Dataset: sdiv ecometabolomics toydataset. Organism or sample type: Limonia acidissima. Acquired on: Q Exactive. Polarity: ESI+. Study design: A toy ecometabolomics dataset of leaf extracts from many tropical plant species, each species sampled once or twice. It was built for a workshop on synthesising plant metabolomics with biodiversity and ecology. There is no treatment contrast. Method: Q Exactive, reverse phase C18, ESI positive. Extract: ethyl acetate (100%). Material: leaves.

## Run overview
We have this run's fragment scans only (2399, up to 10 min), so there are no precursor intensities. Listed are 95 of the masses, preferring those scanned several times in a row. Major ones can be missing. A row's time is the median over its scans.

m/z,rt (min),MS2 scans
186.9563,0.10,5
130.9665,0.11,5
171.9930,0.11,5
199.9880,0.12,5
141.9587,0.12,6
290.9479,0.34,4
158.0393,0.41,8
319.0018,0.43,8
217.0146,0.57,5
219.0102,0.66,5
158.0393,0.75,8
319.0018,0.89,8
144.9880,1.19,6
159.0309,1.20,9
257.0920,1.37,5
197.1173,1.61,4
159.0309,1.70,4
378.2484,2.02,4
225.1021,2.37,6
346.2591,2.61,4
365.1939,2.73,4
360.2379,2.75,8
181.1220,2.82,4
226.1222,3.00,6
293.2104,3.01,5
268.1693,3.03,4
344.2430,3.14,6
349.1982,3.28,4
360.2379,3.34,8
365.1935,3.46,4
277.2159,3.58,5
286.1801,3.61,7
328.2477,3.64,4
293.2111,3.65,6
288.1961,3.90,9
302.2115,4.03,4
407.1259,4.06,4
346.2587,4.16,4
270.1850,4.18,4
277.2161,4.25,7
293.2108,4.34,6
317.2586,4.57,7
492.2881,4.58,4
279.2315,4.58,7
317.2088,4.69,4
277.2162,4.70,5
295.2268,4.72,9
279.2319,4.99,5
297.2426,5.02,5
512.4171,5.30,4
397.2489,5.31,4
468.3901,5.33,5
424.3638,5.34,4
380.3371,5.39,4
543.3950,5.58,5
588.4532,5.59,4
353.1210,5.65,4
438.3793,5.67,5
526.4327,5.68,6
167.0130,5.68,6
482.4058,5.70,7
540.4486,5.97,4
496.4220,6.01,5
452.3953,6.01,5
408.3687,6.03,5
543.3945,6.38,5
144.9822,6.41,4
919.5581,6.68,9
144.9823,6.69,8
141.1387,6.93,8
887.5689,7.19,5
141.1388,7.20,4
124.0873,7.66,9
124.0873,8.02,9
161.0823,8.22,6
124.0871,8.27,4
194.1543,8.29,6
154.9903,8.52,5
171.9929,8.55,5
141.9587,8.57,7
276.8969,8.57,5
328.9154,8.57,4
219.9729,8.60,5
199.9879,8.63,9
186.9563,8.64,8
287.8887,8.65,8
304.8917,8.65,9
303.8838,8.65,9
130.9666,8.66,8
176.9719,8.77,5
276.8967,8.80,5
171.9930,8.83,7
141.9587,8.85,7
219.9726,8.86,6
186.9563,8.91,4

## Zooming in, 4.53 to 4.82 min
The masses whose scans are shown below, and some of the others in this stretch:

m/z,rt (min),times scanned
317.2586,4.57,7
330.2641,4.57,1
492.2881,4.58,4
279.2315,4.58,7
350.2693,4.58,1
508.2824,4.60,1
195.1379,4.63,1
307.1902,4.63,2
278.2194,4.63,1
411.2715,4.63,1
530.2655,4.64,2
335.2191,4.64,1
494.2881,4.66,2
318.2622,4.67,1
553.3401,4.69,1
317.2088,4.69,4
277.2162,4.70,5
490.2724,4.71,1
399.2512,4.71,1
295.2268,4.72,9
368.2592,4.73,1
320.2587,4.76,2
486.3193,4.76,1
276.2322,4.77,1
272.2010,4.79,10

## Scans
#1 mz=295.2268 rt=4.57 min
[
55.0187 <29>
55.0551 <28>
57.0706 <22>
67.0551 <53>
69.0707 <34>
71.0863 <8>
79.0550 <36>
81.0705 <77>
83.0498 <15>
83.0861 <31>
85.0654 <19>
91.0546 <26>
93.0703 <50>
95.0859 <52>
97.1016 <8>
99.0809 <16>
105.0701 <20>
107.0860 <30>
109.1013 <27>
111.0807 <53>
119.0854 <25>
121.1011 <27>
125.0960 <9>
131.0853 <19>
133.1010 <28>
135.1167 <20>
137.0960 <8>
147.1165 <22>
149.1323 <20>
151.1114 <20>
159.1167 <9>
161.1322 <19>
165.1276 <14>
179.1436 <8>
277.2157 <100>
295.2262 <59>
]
Ion formula C18H31O3+; adduct and structure open. (p = 1.00).
Fragment ions: m/z 295.2262 precursor; m/z 277.2157 C18H29O2+ (loss of H2O); m/z 179.1436 C12H19O+ (loss of C6H12O2); m/z 165.1276 C11H17O+ (loss of C7H14O2); m/z 161.1322 C12H17+ (loss of C6H14O3); m/z 159.1167 C12H15+; m/z 151.1114 C10H15O+ (loss of C8H16O2); m/z 149.1323 C11H17+ (loss of C7H14O3); m/z 147.1165 C11H15+ (loss of C7H16O3); m/z 137.0960 C9H13O+ (loss of C9H18O2); m/z 135.1167 C10H15+ (loss of C8H16O3); m/z 133.1010 C10H13+ (loss of C8H18O3); m/z 131.0853 C10H11+; m/z 125.0960 C8H13O+ (loss of C10H18O2); m/z 121.1011 C9H13+ (loss of C9H18O3); m/z 119.0854 C9H11+ (loss of C9H20O3); m/z 111.0807 C7H11O+ (loss of C11H20O2); m/z 109.1013 C8H13+ (loss of C10H18O3); m/z 107.0860 C8H11+ (loss of C10H20O3); m/z 105.0701 C8H9+ (loss of C10H22O3); m/z 99.0809 C6H11O+ (loss of C12H20O2); m/z 97.1016 C7H13+ (loss of C11H18O3); m/z 95.0859 C7H11+; m/z 93.0703 C7H9+; m/z 91.0546 C7H7+; m/z 85.0654 C5H9O+; m/z 83.0861 C6H11+; m/z 83.0498 C5H7O+; m/z 81.0705 C6H9+; m/z 79.0550 C6H7+; m/z 71.0863 C5H11+; m/z 69.0707 C5H9+; m/z 67.0551 C5H7+; m/z 57.0706 C4H9+; m/z 55.0551 C4H7+; m/z 55.0187 C3H3O+

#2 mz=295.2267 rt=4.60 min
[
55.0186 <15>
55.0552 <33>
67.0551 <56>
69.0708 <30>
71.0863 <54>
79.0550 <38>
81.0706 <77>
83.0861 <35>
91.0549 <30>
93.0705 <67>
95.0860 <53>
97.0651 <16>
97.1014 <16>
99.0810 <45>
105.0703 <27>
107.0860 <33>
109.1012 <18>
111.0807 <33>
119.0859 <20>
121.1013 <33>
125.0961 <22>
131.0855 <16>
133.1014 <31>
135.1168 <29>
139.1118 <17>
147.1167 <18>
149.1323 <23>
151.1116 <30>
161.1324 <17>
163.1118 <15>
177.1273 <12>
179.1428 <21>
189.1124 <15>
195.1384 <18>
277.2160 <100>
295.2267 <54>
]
Ion formula C18H31O3+; adduct and structure open. (p = 1.00).
Fragment ions: m/z 295.2267 precursor; m/z 277.2160 C18H29O2+ (loss of H2O); m/z 195.1384 C12H19O2+ (loss of C6H12O); m/z 179.1428 C12H19O+ (loss of C6H12O2); m/z 177.1273 C12H17O+ (loss of C6H14O2); m/z 163.1118 C11H15O+ (loss of C7H16O2); m/z 161.1324 C12H17+ (loss of C6H14O3); m/z 151.1116 C10H15O+ (loss of C8H16O2); m/z 149.1323 C11H17+ (loss of C7H14O3); m/z 147.1167 C11H15+ (loss of C7H16O3); m/z 139.1118 C9H15O+ (loss of C9H16O2); m/z 135.1168 C10H15+ (loss of C8H16O3); m/z 133.1014 C10H13+ (loss of C8H18O3); m/z 131.0855 C10H11+; m/z 125.0961 C8H13O+ (loss of C10H18O2); m/z 121.1013 C9H13+ (loss of C9H18O3); m/z 119.0859 C9H11+ (loss of C9H20O3); m/z 111.0807 C7H11O+ (loss of C11H20O2); m/z 109.1012 C8H13+ (loss of C10H18O3); m/z 107.0860 C8H11+ (loss of C10H20O3); m/z 105.0703 C8H9+ (loss of C10H22O3); m/z 99.0810 C6H11O+ (loss of C12H20O2); m/z 97.1014 C7H13+ (loss of C11H18O3); m/z 97.0651 C6H9O+ (loss of C12H22O2); m/z 95.0860 C7H11+; m/z 93.0705 C7H9+; m/z 91.0549 C7H7+; m/z 83.0861 C6H11+; m/z 81.0706 C6H9+; m/z 79.0550 C6H7+; m/z 71.0863 C5H11+; m/z 69.0708 C5H9+; m/z 67.0551 C5H7+; m/z 55.0552 C4H7+; m/z 55.0186 C3H3O+

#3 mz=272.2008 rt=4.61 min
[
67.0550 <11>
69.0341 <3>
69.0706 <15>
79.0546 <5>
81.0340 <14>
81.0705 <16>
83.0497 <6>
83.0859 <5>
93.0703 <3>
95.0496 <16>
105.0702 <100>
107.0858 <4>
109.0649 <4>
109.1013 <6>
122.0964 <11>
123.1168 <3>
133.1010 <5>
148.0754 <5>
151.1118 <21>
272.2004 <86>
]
[M+H]+ of N-(2-phenylethyl)deca-2,4-dienamide (C18H25NO); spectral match. O=C(C=CC=CCCCCC)NCCc1ccccc1.
Fragment ions: m/z 272.2004 precursor; m/z 151.1118 C10H15O+ from *C(=O)C=CC=CCCCCC; m/z 148.0754 C9H10NO+ from *C(=O)NCCc1ccccc1; m/z 133.1010 C10H13+ (loss of C8H13NO); m/z 123.1168 C9H15+ from *C=CC=CCCCCC; m/z 122.0964 C8H12N+ from *NCCc1ccccc1; m/z 109.1013 C8H13+ (loss of C10H13NO); m/z 109.0649 C7H9O+ (loss of C11H17N); m/z 107.0858 C8H11+ from *CCc1ccccc1; m/z 105.0702 C8H9+ from *CCc1ccccc1; m/z 95.0496 C6H7O+ (loss of C12H19N); m/z 93.0703 C7H9+ (loss of C11H17NO); m/z 83.0859 C6H11+ (loss of C12H15NO); m/z 83.0497 C5H7O+ (loss of C13H19N); m/z 81.0705 C6H9+ (loss of C12H17NO); m/z 81.0340 C5H5O+ (loss of C13H21N); m/z 79.0546 C6H7+ from *c1ccccc1; m/z 69.0706 C5H9+; m/z 69.0341 C4H5O+; m/z 67.0550 C5H7+

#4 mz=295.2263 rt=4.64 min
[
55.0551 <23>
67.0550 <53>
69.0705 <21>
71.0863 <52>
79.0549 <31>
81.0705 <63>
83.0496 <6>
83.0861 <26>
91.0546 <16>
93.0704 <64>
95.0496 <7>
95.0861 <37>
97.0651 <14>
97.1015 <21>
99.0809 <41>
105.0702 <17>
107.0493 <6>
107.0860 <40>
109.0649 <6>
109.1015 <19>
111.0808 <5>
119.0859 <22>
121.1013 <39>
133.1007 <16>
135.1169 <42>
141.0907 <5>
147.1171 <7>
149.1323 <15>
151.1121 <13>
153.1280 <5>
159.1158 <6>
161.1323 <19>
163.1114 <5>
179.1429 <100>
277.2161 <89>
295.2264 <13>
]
Ion formula C18H31O3+; adduct and structure open. (p = 1.00).
Fragment ions: m/z 295.2264 precursor; m/z 277.2161 C18H29O2+ (loss of H2O); m/z 179.1429 C12H19O+ (loss of C6H12O2); m/z 163.1114 C11H15O+ (loss of C7H16O2); m/z 161.1323 C12H17+ (loss of C6H14O3); m/z 153.1280 C10H17O+ (loss of C8H14O2); m/z 151.1121 C10H15O+ (loss of C8H16O2); m/z 149.1323 C11H17+ (loss of C7H14O3); m/z 147.1171 C11H15+ (loss of C7H16O3); m/z 141.0907 C8H13O2+ (loss of C10H18O); m/z 135.1169 C10H15+ (loss of C8H16O3); m/z 133.1007 C10H13+ (loss of C8H18O3); m/z 121.1013 C9H13+ (loss of C9H18O3); m/z 119.0859 C9H11+ (loss of C9H20O3); m/z 111.0808 C7H11O+ (loss of C11H20O2); m/z 109.1015 C8H13+ (loss of C10H18O3); m/z 109.0649 C7H9O+ (loss of C11H22O2); m/z 107.0860 C8H11+ (loss of C10H20O3); m/z 107.0493 C7H7O+ (loss of C11H24O2); m/z 105.0702 C8H9+ (loss of C10H22O3); m/z 99.0809 C6H11O+ (loss of C12H20O2); m/z 97.1015 C7H13+ (loss of C11H18O3); m/z 97.0651 C6H9O+ (loss of C12H22O2); m/z 95.0861 C7H11+; m/z 95.0496 C6H7O+; m/z 93.0704 C7H9+; m/z 91.0546 C7H7+; m/z 83.0861 C6H11+; m/z 83.0496 C5H7O+; m/z 81.0705 C6H9+; m/z 79.0549 C6H7+; m/z 71.0863 C5H11+; m/z 69.0705 C5H9+; m/z 67.0550 C5H7+; m/z 55.0551 C4H7+

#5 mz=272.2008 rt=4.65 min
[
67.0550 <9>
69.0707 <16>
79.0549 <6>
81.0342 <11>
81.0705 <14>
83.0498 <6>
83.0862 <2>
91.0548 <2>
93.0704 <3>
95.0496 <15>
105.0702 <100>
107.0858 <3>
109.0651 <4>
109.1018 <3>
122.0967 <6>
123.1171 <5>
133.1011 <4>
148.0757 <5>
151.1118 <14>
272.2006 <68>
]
Level 2: N-(2-phenylethyl)deca-2,4-dienamide | C18H25NO | [M+H]+ | CCCCCC=CC=CC(=O)NCCc1ccccc1.
Fragment ions: m/z 272.2006 precursor; m/z 151.1118 C10H15O+ from *C(=O)C=CC=CCCCCC; m/z 148.0757 C9H10NO+ from *C(=O)NCCc1ccccc1; m/z 133.1011 C10H13+ (loss of C8H13NO); m/z 123.1171 C9H15+ from *C=CC=CCCCCC; m/z 122.0967 C8H12N+ from *NCCc1ccccc1; m/z 109.1018 C8H13+ (loss of C10H13NO); m/z 109.0651 C7H9O+ (loss of C11H17N); m/z 107.0858 C8H11+ from *CCc1ccccc1; m/z 105.0702 C8H9+ from *CCc1ccccc1; m/z 95.0496 C6H7O+ (loss of C12H19N); m/z 93.0704 C7H9+ (loss of C11H17NO); m/z 91.0548 C7H7+ benzyl/tropylium; m/z 83.0862 C6H11+ (loss of C12H15NO); m/z 83.0498 C5H7O+ (loss of C13H19N); m/z 81.0705 C6H9+ (loss of C12H17NO); m/z 81.0342 C5H5O+ (loss of C13H21N); m/z 79.0549 C6H7+ from *c1ccccc1; m/z 69.0707 C5H9+; m/z 67.0550 C5H7+

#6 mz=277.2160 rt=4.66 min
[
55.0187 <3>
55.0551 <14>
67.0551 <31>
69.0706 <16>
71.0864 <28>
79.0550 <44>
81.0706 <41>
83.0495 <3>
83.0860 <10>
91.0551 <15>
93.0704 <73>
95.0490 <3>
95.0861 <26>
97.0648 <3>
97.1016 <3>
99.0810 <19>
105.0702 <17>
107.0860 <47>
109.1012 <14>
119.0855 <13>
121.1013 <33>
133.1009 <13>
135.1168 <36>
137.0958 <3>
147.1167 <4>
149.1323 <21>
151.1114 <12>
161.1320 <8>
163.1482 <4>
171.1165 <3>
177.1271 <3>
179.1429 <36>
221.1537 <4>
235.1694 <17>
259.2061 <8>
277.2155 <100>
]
Ion formula C18H29O2+; adduct and structure open. (p = 1.00).
Fragment ions: m/z 277.2155 precursor; m/z 259.2061 C18H27O+ (loss of H2O); m/z 235.1694 C15H23O2+ (loss of C3H6); m/z 221.1537 C14H21O2+ (loss of C4H8); m/z 179.1429 C12H19O+ (loss of C6H10O); m/z 177.1271 C12H17O+ (loss of C6H12O); m/z 163.1482 C12H19+ (loss of C6H10O2); m/z 161.1320 C12H17+ (loss of C6H12O2); m/z 151.1114 C10H15O+ (loss of C8H14O); m/z 149.1323 C11H17+ (loss of C7H12O2); m/z 147.1167 C11H15+ (loss of C7H14O2); m/z 137.0958 C9H13O+ (loss of C9H16O); m/z 135.1168 C10H15+ (loss of C8H14O2); m/z 133.1009 C10H13+ (loss of C8H16O2); m/z 121.1013 C9H13+ (loss of C9H16O2); m/z 119.0855 C9H11+ (loss of C9H18O2); m/z 109.1012 C8H13+ (loss of C10H16O2); m/z 107.0860 C8H11+ (loss of C10H18O2); m/z 105.0702 C8H9+ (loss of C10H20O2); m/z 99.0810 C6H11O+ (loss of C12H18O); m/z 97.1016 C7H13+ (loss of C11H16O2); m/z 97.0648 C6H9O+ (loss of C12H20O); m/z 95.0861 C7H11+ (loss of C11H18O2); m/z 95.0490 C6H7O+ (loss of C12H22O); m/z 93.0704 C7H9+ (loss of C11H20O2); m/z 91.0551 C7H7+ (loss of C11H22O2); m/z 83.0860 C6H11+ (loss of C12H18O2); m/z 83.0495 C5H7O+ (loss of C13H22O); m/z 81.0706 C6H9+ (loss of C12H20O2); m/z 79.0550 C6H7+ (loss of C12H22O2); m/z 71.0864 C5H11+; m/z 69.0706 C5H9+; m/z 67.0551 C5H7+; m/z 55.0551 C4H7+; m/z 55.0187 C3H3O+

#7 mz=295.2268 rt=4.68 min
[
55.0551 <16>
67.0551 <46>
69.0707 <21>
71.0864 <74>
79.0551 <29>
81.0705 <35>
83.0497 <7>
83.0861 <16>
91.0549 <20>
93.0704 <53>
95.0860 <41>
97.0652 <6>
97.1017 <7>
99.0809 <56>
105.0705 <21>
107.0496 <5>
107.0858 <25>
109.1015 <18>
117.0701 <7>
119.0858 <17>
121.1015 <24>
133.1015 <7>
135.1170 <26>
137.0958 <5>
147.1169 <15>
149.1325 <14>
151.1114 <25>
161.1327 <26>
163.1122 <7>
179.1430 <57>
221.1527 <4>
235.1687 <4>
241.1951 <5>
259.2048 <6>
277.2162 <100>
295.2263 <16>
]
Ion formula C18H31O3+; adduct and structure open. (p = 1.00).
Fragment ions: m/z 295.2263 precursor; m/z 277.2162 C18H29O2+ (loss of H2O); m/z 259.2048 C18H27O+ (loss of 2 H2O); m/z 241.1951 C18H25+ (loss of 3 H2O); m/z 235.1687 C15H23O2+ (loss of C3H8O); m/z 179.1430 C12H19O+ (loss of C6H12O2); m/z 163.1122 C11H15O+ (loss of C7H16O2); m/z 161.1327 C12H17+ (loss of C6H14O3); m/z 151.1114 C10H15O+ (loss of C8H16O2); m/z 149.1325 C11H17+ (loss of C7H14O3); m/z 147.1169 C11H15+ (loss of C7H16O3); m/z 137.0958 C9H13O+ (loss of C9H18O2); m/z 135.1170 C10H15+ (loss of C8H16O3); m/z 133.1015 C10H13+ (loss of C8H18O3); m/z 121.1015 C9H13+ (loss of C9H18O3); m/z 119.0858 C9H11+ (loss of C9H20O3); m/z 117.0701 C9H9+; m/z 109.1015 C8H13+ (loss of C10H18O3); m/z 107.0858 C8H11+ (loss of C10H20O3); m/z 107.0496 C7H7O+ (loss of C11H24O2); m/z 105.0705 C8H9+ (loss of C10H22O3); m/z 99.0809 C6H11O+ (loss of C12H20O2); m/z 97.1017 C7H13+ (loss of C11H18O3); m/z 97.0652 C6H9O+ (loss of C12H22O2); m/z 95.0860 C7H11+; m/z 93.0704 C7H9+; m/z 91.0549 C7H7+; m/z 83.0861 C6H11+; m/z 83.0497 C5H7O+; m/z 81.0705 C6H9+; m/z 79.0551 C6H7+; m/z 71.0864 C5H11+; m/z 69.0707 C5H9+; m/z 67.0551 C5H7+; m/z 55.0551 C4H7+

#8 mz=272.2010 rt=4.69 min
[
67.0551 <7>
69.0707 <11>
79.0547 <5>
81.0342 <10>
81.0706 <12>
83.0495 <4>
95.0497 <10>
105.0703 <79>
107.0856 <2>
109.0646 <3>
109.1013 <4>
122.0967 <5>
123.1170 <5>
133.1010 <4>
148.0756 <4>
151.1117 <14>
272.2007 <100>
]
N-(2-phenylethyl)deca-2,4-dienamide, C18H25NO, [M+H]+, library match (level 2). SMILES CCCCCC=CC=CC(=O)NCCc1ccccc1 Regioisomers cannot be ruled out by MS2.
Fragment ions: m/z 272.2007 precursor; m/z 151.1117 C10H15O+ from *C(=O)C=CC=CCCCCC; m/z 148.0756 C9H10NO+ from *C(=O)NCCc1ccccc1; m/z 133.1010 C10H13+ (loss of C8H13NO); m/z 123.1170 C9H15+ from *C=CC=CCCCCC; m/z 122.0967 C8H12N+ from *NCCc1ccccc1; m/z 109.1013 C8H13+ (loss of C10H13NO); m/z 109.0646 C7H9O+ (loss of C11H17N); m/z 107.0856 C8H11+ from *CCc1ccccc1; m/z 105.0703 C8H9+ from *CCc1ccccc1; m/z 95.0497 C6H7O+ (loss of C12H19N); m/z 83.0495 C5H7O+ (loss of C13H19N); m/z 81.0706 C6H9+ (loss of C12H17NO); m/z 81.0342 C5H5O+ (loss of C13H21N); m/z 79.0547 C6H7+ from *c1ccccc1; m/z 69.0707 C5H9+; m/z 67.0551 C5H7+

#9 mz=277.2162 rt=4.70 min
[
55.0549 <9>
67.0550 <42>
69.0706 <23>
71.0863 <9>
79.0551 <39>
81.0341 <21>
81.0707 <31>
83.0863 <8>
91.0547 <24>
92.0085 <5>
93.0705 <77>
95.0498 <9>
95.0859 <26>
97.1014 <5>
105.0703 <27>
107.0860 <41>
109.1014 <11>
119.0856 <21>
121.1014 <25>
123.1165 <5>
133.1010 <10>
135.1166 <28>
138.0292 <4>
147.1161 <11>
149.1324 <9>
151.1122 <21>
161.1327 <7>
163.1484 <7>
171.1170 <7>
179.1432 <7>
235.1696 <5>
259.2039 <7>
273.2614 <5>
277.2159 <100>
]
Ion formula C18H29O2+; adduct and structure open. (p = 1.00).
Fragment ions: m/z 277.2159 precursor; m/z 235.1696 C15H23O2+ (loss of C3H6); m/z 179.1432 C12H19O+ (loss of C6H10O); m/z 163.1484 C12H19+ (loss of C6H10O2); m/z 161.1327 C12H17+ (loss of C6H12O2); m/z 151.1122 C10H15O+ (loss of C8H14O); m/z 149.1324 C11H17+ (loss of C7H12O2); m/z 147.1161 C11H15+ (loss of C7H14O2); m/z 135.1166 C10H15+ (loss of C8H14O2); m/z 133.1010 C10H13+ (loss of C8H16O2); m/z 123.1165 C9H15+ (loss of C9H14O2); m/z 121.1014 C9H13+ (loss of C9H16O2); m/z 119.0856 C9H11+ (loss of C9H18O2); m/z 109.1014 C8H13+ (loss of C10H16O2); m/z 107.0860 C8H11+ (loss of C10H18O2); m/z 105.0703 C8H9+ (loss of C10H20O2); m/z 97.1014 C7H13+ (loss of C11H16O2); m/z 95.0859 C7H11+ (loss of C11H18O2); m/z 95.0498 C6H7O+ (loss of C12H22O); m/z 93.0705 C7H9+ (loss of C11H20O2); m/z 91.0547 C7H7+ (loss of C11H22O2); m/z 83.0863 C6H11+ (loss of C12H18O2); m/z 81.0707 C6H9+ (loss of C12H20O2); m/z 81.0341 C5H5O+ (loss of C13H24O); m/z 79.0551 C6H7+ (loss of C12H22O2); m/z 71.0863 C5H11+; m/z 69.0706 C5H9+; m/z 67.0550 C5H7+; m/z 55.0549 C4H7+

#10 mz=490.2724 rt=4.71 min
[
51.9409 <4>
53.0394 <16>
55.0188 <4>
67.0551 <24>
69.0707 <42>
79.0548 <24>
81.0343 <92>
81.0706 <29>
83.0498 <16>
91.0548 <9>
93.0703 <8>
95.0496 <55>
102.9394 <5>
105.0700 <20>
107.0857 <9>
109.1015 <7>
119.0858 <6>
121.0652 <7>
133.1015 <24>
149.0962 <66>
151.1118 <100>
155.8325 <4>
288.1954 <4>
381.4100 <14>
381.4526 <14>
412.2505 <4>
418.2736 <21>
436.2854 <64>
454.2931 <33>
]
Fragments with one fitting formula: 133.1015 C10H13+, 119.0858 C9H11+, 109.1015 C8H13+, 107.0857 C8H11+, 105.0700 C8H9+, 95.0496 C6H7O+, 93.0703 C7H9+, 91.0548 C7H7+, 83.0498 C5H7O+, 81.0706 C6H9+, 81.0343 C5H5O+, 79.0548 C6H7+, 69.0707 C5H9+, 67.0551 C5H7+, 53.0394 C4H5+.

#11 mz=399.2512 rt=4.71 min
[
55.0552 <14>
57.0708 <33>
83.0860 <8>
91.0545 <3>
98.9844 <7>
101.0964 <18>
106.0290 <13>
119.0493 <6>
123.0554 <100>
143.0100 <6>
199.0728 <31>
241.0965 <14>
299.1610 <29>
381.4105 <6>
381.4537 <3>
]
Ion formula probably C18H40O7P+.

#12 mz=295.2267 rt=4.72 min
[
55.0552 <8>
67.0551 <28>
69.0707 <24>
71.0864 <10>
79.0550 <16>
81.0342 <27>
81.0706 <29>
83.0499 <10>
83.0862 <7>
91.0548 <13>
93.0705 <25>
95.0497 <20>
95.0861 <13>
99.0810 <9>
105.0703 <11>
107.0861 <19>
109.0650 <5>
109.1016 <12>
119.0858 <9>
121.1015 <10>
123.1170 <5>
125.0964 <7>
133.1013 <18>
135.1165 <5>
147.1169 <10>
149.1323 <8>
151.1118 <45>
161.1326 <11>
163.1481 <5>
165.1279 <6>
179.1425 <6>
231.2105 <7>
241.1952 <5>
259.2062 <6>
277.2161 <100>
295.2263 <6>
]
Ion formula C18H31O3+; adduct and structure open. (p = 1.00). Likely class: Fatty Acyls.
Fragment ions: m/z 295.2263 precursor; m/z 277.2161 C18H29O2+ (loss of H2O); m/z 259.2062 C18H27O+ (loss of 2 H2O); m/z 241.1952 C18H25+ (loss of 3 H2O); m/z 231.2105 C17H27+ (loss of CH2O2 + H2O); m/z 179.1425 C12H19O+ (loss of C6H12O2); m/z 165.1279 C11H17O+ (loss of C7H14O2); m/z 163.1481 C12H19+ (loss of C6H12O3); m/z 161.1326 C12H17+ (loss of C6H14O3); m/z 151.1118 C10H15O+ (loss of C8H16O2); m/z 149.1323 C11H17+ (loss of C7H14O3); m/z 147.1169 C11H15+ (loss of C7H16O3); m/z 135.1165 C10H15+ (loss of C8H16O3); m/z 133.1013 C10H13+ (loss of C8H18O3); m/z 125.0964 C8H13O+ (loss of C10H18O2); m/z 123.1170 C9H15+ (loss of C9H16O3); m/z 121.1015 C9H13+ (loss of C9H18O3); m/z 119.0858 C9H11+ (loss of C9H20O3); m/z 109.1016 C8H13+ (loss of C10H18O3); m/z 109.0650 C7H9O+ (loss of C11H22O2); m/z 107.0861 C8H11+ (loss of C10H20O3); m/z 105.0703 C8H9+ (loss of C10H22O3); m/z 99.0810 C6H11O+ (loss of C12H20O2); m/z 95.0861 C7H11+; m/z 95.0497 C6H7O+; m/z 93.0705 C7H9+; m/z 91.0548 C7H7+; m/z 83.0862 C6H11+; m/z 83.0499 C5H7O+; m/z 81.0706 C6H9+; m/z 81.0342 C5H5O+; m/z 79.0550 C6H7+; m/z 71.0864 C5H11+; m/z 69.0707 C5H9+; m/z 67.0551 C5H7+; m/z 55.0552 C4H7+

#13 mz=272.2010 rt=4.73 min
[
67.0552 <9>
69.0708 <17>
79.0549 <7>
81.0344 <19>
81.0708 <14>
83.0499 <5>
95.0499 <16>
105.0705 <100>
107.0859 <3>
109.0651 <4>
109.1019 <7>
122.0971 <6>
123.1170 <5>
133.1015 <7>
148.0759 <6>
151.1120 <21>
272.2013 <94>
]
Neutral formula C18H25NO ([M+H]+); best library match N-(2-phenylethyl)deca-2,4-dienamide, SMILES CCCCCC=CC=CC(=O)NCCc1ccccc1. A positional isomer or stereoisomer could give the same spectrum.
Fragment ions: m/z 272.2013 precursor; m/z 151.1120 C10H15O+ from *C(=O)C=CC=CCCCCC; m/z 148.0759 C9H10NO+ from *C(=O)NCCc1ccccc1; m/z 133.1015 C10H13+ (loss of C8H13NO); m/z 123.1170 C9H15+ from *C=CC=CCCCCC; m/z 122.0971 C8H12N+ from *NCCc1ccccc1; m/z 109.1019 C8H13+ (loss of C10H13NO); m/z 109.0651 C7H9O+ (loss of C11H17N); m/z 107.0859 C8H11+ from *CCc1ccccc1; m/z 105.0705 C8H9+ from *CCc1ccccc1; m/z 95.0499 C6H7O+ (loss of C12H19N); m/z 83.0499 C5H7O+ (loss of C13H19N); m/z 81.0708 C6H9+ (loss of C12H17NO); m/z 81.0344 C5H5O+ (loss of C13H21N); m/z 79.0549 C6H7+ from *c1ccccc1; m/z 69.0708 C5H9+; m/z 67.0552 C5H7+

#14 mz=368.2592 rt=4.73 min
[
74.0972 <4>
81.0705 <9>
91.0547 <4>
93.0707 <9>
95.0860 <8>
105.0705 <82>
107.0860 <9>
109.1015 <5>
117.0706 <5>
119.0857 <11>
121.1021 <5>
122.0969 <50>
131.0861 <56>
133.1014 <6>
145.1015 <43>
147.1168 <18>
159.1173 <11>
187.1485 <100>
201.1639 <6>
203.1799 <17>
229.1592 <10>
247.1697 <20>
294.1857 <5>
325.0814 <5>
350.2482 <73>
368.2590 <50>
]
Precursor ion composition C24H34NO2+; no structure assigned.
Fragment ions: m/z 368.2590 precursor; m/z 350.2482 C24H32NO+ (loss of H2O); m/z 294.1857 C20H24NO+ (loss of C4H10O); m/z 247.1697 C16H23O2+ (loss of C8H11N); m/z 229.1592 C16H21O+ (loss of C8H13NO); m/z 203.1799 C15H23+ (loss of C9H11NO2); m/z 201.1639 C15H21+ (loss of C9H13NO2); m/z 187.1485 C14H19+ (loss of C10H15NO2); m/z 159.1173 C12H15+; m/z 147.1168 C11H15+; m/z 145.1015 C11H13+; m/z 133.1014 C10H13+; m/z 131.0861 C10H11+; m/z 122.0969 C8H12N+; m/z 121.1021 C9H13+; m/z 119.0857 C9H11+; m/z 117.0706 C9H9+; m/z 109.1015 C8H13+; m/z 107.0860 C8H11+; m/z 105.0705 C8H9+; m/z 95.0860 C7H11+; m/z 93.0707 C7H9+; m/z 91.0547 C7H7+; m/z 81.0705 C6H9+; m/z 74.0972 C4H12N+

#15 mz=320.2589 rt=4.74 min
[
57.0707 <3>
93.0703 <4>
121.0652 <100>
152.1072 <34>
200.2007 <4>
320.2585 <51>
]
C20H34NO2+; most likely C20H33NO2 as [M+H]+. No structure assigned. (p = 0.99). Likely class: Phenols.
Fragment ions: m/z 320.2585 precursor; m/z 200.2007 C12H26NO+ (loss of C8H8O); m/z 152.1072 C9H14NO+ (loss of C11H20O); m/z 121.0652 C8H9O+ (loss of C12H25NO)

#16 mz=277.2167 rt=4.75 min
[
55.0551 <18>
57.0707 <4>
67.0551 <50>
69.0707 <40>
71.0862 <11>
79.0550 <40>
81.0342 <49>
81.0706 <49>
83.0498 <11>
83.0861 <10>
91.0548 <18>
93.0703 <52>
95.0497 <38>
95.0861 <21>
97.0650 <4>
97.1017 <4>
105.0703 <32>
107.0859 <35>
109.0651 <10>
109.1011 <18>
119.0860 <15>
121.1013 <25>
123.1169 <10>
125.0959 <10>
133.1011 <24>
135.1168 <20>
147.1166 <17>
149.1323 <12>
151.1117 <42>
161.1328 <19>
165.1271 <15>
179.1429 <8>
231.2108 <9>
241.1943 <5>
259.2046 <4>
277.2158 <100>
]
Ion formula C18H29O2+; adduct and structure open. (p = 1.00).
Fragment ions: m/z 277.2158 precursor; m/z 241.1943 C18H25+ (loss of 2 H2O); m/z 231.2108 C17H27+ (loss of CH2O2); m/z 179.1429 C12H19O+ (loss of C6H10O); m/z 165.1271 C11H17O+ (loss of C7H12O); m/z 161.1328 C12H17+ (loss of C6H12O2); m/z 151.1117 C10H15O+ (loss of C8H14O); m/z 149.1323 C11H17+ (loss of C7H12O2); m/z 147.1166 C11H15+ (loss of C7H14O2); m/z 135.1168 C10H15+ (loss of C8H14O2); m/z 133.1011 C10H13+ (loss of C8H16O2); m/z 125.0959 C8H13O+ (loss of C10H16O); m/z 123.1169 C9H15+ (loss of C9H14O2); m/z 121.1013 C9H13+ (loss of C9H16O2); m/z 119.0860 C9H11+ (loss of C9H18O2); m/z 109.1011 C8H13+ (loss of C10H16O2); m/z 109.0651 C7H9O+ (loss of C11H20O); m/z 107.0859 C8H11+ (loss of C10H18O2); m/z 105.0703 C8H9+ (loss of C10H20O2); m/z 97.1017 C7H13+ (loss of C11H16O2); m/z 97.0650 C6H9O+ (loss of C12H20O); m/z 95.0861 C7H11+ (loss of C11H18O2); m/z 95.0497 C6H7O+ (loss of C12H22O); m/z 93.0703 C7H9+ (loss of C11H20O2); m/z 91.0548 C7H7+ (loss of C11H22O2); m/z 83.0861 C6H11+ (loss of C12H18O2); m/z 83.0498 C5H7O+ (loss of C13H22O); m/z 81.0706 C6H9+ (loss of C12H20O2); m/z 81.0342 C5H5O+ (loss of C13H24O); m/z 79.0550 C6H7+ (loss of C12H22O2); m/z 71.0862 C5H11+; m/z 69.0707 C5H9+; m/z 67.0551 C5H7+; m/z 57.0707 C4H9+; m/z 55.0551 C4H7+

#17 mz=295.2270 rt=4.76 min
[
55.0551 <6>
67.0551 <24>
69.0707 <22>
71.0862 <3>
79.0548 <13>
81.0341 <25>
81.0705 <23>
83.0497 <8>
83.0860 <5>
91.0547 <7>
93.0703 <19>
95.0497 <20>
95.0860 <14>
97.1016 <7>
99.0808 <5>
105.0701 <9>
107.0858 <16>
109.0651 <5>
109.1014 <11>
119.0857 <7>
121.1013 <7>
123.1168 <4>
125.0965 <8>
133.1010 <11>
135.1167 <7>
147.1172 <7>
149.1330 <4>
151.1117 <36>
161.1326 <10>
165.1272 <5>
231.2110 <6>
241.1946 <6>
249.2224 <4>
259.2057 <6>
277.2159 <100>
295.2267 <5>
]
Ion formula C18H31O3+; adduct and structure open. (p = 1.00).
Fragment ions: m/z 295.2267 precursor; m/z 277.2159 C18H29O2+ (loss of H2O); m/z 259.2057 C18H27O+ (loss of 2 H2O); m/z 249.2224 C17H29O+ (loss of CH2O2); m/z 241.1946 C18H25+ (loss of 3 H2O); m/z 231.2110 C17H27+ (loss of CH2O2 + H2O); m/z 165.1272 C11H17O+ (loss of C7H14O2); m/z 161.1326 C12H17+ (loss of C6H14O3); m/z 151.1117 C10H15O+ (loss of C8H16O2); m/z 149.1330 C11H17+ (loss of C7H14O3); m/z 147.1172 C11H15+ (loss of C7H16O3); m/z 135.1167 C10H15+ (loss of C8H16O3); m/z 133.1010 C10H13+ (loss of C8H18O3); m/z 125.0965 C8H13O+ (loss of C10H18O2); m/z 123.1168 C9H15+ (loss of C9H16O3); m/z 121.1013 C9H13+ (loss of C9H18O3); m/z 119.0857 C9H11+ (loss of C9H20O3); m/z 109.1014 C8H13+ (loss of C10H18O3); m/z 109.0651 C7H9O+ (loss of C11H22O2); m/z 107.0858 C8H11+ (loss of C10H20O3); m/z 105.0701 C8H9+ (loss of C10H22O3); m/z 99.0808 C6H11O+ (loss of C12H20O2); m/z 97.1016 C7H13+ (loss of C11H18O3); m/z 95.0860 C7H11+; m/z 95.0497 C6H7O+; m/z 93.0703 C7H9+; m/z 91.0547 C7H7+; m/z 83.0860 C6H11+; m/z 83.0497 C5H7O+; m/z 81.0705 C6H9+; m/z 81.0341 C5H5O+; m/z 79.0548 C6H7+; m/z 69.0707 C5H9+; m/z 67.0551 C5H7+; m/z 55.0551 C4H7+

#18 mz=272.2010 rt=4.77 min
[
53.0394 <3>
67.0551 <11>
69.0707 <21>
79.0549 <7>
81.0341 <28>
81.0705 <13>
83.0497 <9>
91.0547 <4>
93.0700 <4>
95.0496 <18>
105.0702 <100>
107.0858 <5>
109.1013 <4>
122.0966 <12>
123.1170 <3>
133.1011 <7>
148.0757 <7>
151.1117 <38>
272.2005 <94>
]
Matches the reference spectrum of N-(2-phenylethyl)deca-2,4-dienamide. Formula C18H25NO, ion [M+H]+, structure CCCCCC=CC=CC(=O)NCCc1ccccc1. A positional isomer or stereoisomer could give the same spectrum.
Fragment ions: m/z 272.2005 precursor; m/z 151.1117 C10H15O+ from *C(=O)C=CC=CCCCCC; m/z 148.0757 C9H10NO+ from *C(=O)NCCc1ccccc1; m/z 133.1011 C10H13+ (loss of C8H13NO); m/z 123.1170 C9H15+ from *C=CC=CCCCCC; m/z 122.0966 C8H12N+ from *NCCc1ccccc1; m/z 109.1013 C8H13+ (loss of C10H13NO); m/z 107.0858 C8H11+ from *CCc1ccccc1; m/z 105.0702 C8H9+ from *CCc1ccccc1; m/z 95.0496 C6H7O+ (loss of C12H19N); m/z 93.0700 C7H9+ (loss of C11H17NO); m/z 91.0547 C7H7+ benzyl/tropylium; m/z 83.0497 C5H7O+ (loss of C13H19N); m/z 81.0705 C6H9+ (loss of C12H17NO); m/z 81.0341 C5H5O+ (loss of C13H21N); m/z 79.0549 C6H7+ from *c1ccccc1; m/z 69.0707 C5H9+; m/z 67.0551 C5H7+; m/z 53.0394 C4H5+

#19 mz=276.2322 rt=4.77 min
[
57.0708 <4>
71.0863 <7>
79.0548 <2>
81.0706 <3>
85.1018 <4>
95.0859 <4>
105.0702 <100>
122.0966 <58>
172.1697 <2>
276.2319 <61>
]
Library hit: phenylethylamide 275; C18H29NO; [M+H]+; CCCCCCCCCC(=O)NCCc1ccccc1.
Fragment ions: m/z 276.2319 precursor; m/z 172.1697 C10H22NO+ (loss of C8H8); m/z 122.0966 C8H12N+ from *NCCc1ccccc1; m/z 105.0702 C8H9+ (loss of C10H21NO); m/z 95.0859 C7H11+ (loss of C11H19NO); m/z 85.1018 C6H13+ (loss of C12H17NO); m/z 81.0706 C6H9+ (loss of C12H21NO); m/z 71.0863 C5H11+ from *CCCCC; m/z 57.0708 C4H9+ from *CCCC

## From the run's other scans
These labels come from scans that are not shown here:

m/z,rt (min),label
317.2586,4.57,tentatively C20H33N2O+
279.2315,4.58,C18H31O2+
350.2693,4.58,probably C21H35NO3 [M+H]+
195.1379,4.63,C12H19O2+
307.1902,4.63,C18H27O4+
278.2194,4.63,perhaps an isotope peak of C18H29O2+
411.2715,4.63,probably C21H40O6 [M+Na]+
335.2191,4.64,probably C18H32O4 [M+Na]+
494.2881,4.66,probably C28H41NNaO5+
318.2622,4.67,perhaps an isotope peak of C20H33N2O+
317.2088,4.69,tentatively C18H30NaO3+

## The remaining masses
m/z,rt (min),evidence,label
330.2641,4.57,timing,probably [M+NH4]+ of the molecule that gives 335.2191 (C18H32O4)
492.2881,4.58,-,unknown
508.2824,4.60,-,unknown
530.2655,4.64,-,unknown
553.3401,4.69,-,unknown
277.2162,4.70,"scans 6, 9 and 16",C18H29O2+
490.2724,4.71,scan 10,unknown
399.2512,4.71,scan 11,tentatively C18H40O7P+
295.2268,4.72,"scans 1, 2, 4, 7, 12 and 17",C18H31O3+
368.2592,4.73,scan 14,C24H34NO2+
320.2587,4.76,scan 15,probably C20H33NO2 [M+H]+
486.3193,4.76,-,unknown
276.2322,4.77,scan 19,"putatively phenylethylamide 275, C18H29NO [M+H]+"
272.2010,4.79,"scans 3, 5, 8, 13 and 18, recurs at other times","putatively N-(2-phenylethyl)deca-2,4-dienamide, C18H25NO [M+H]+ (perhaps background, or a peak's tail)"

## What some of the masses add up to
- At 4.64 min, 2 masses probably come from one molecule, C18H32O4: 335.2191 [M+Na]+ and 330.2641 [M+NH4]+.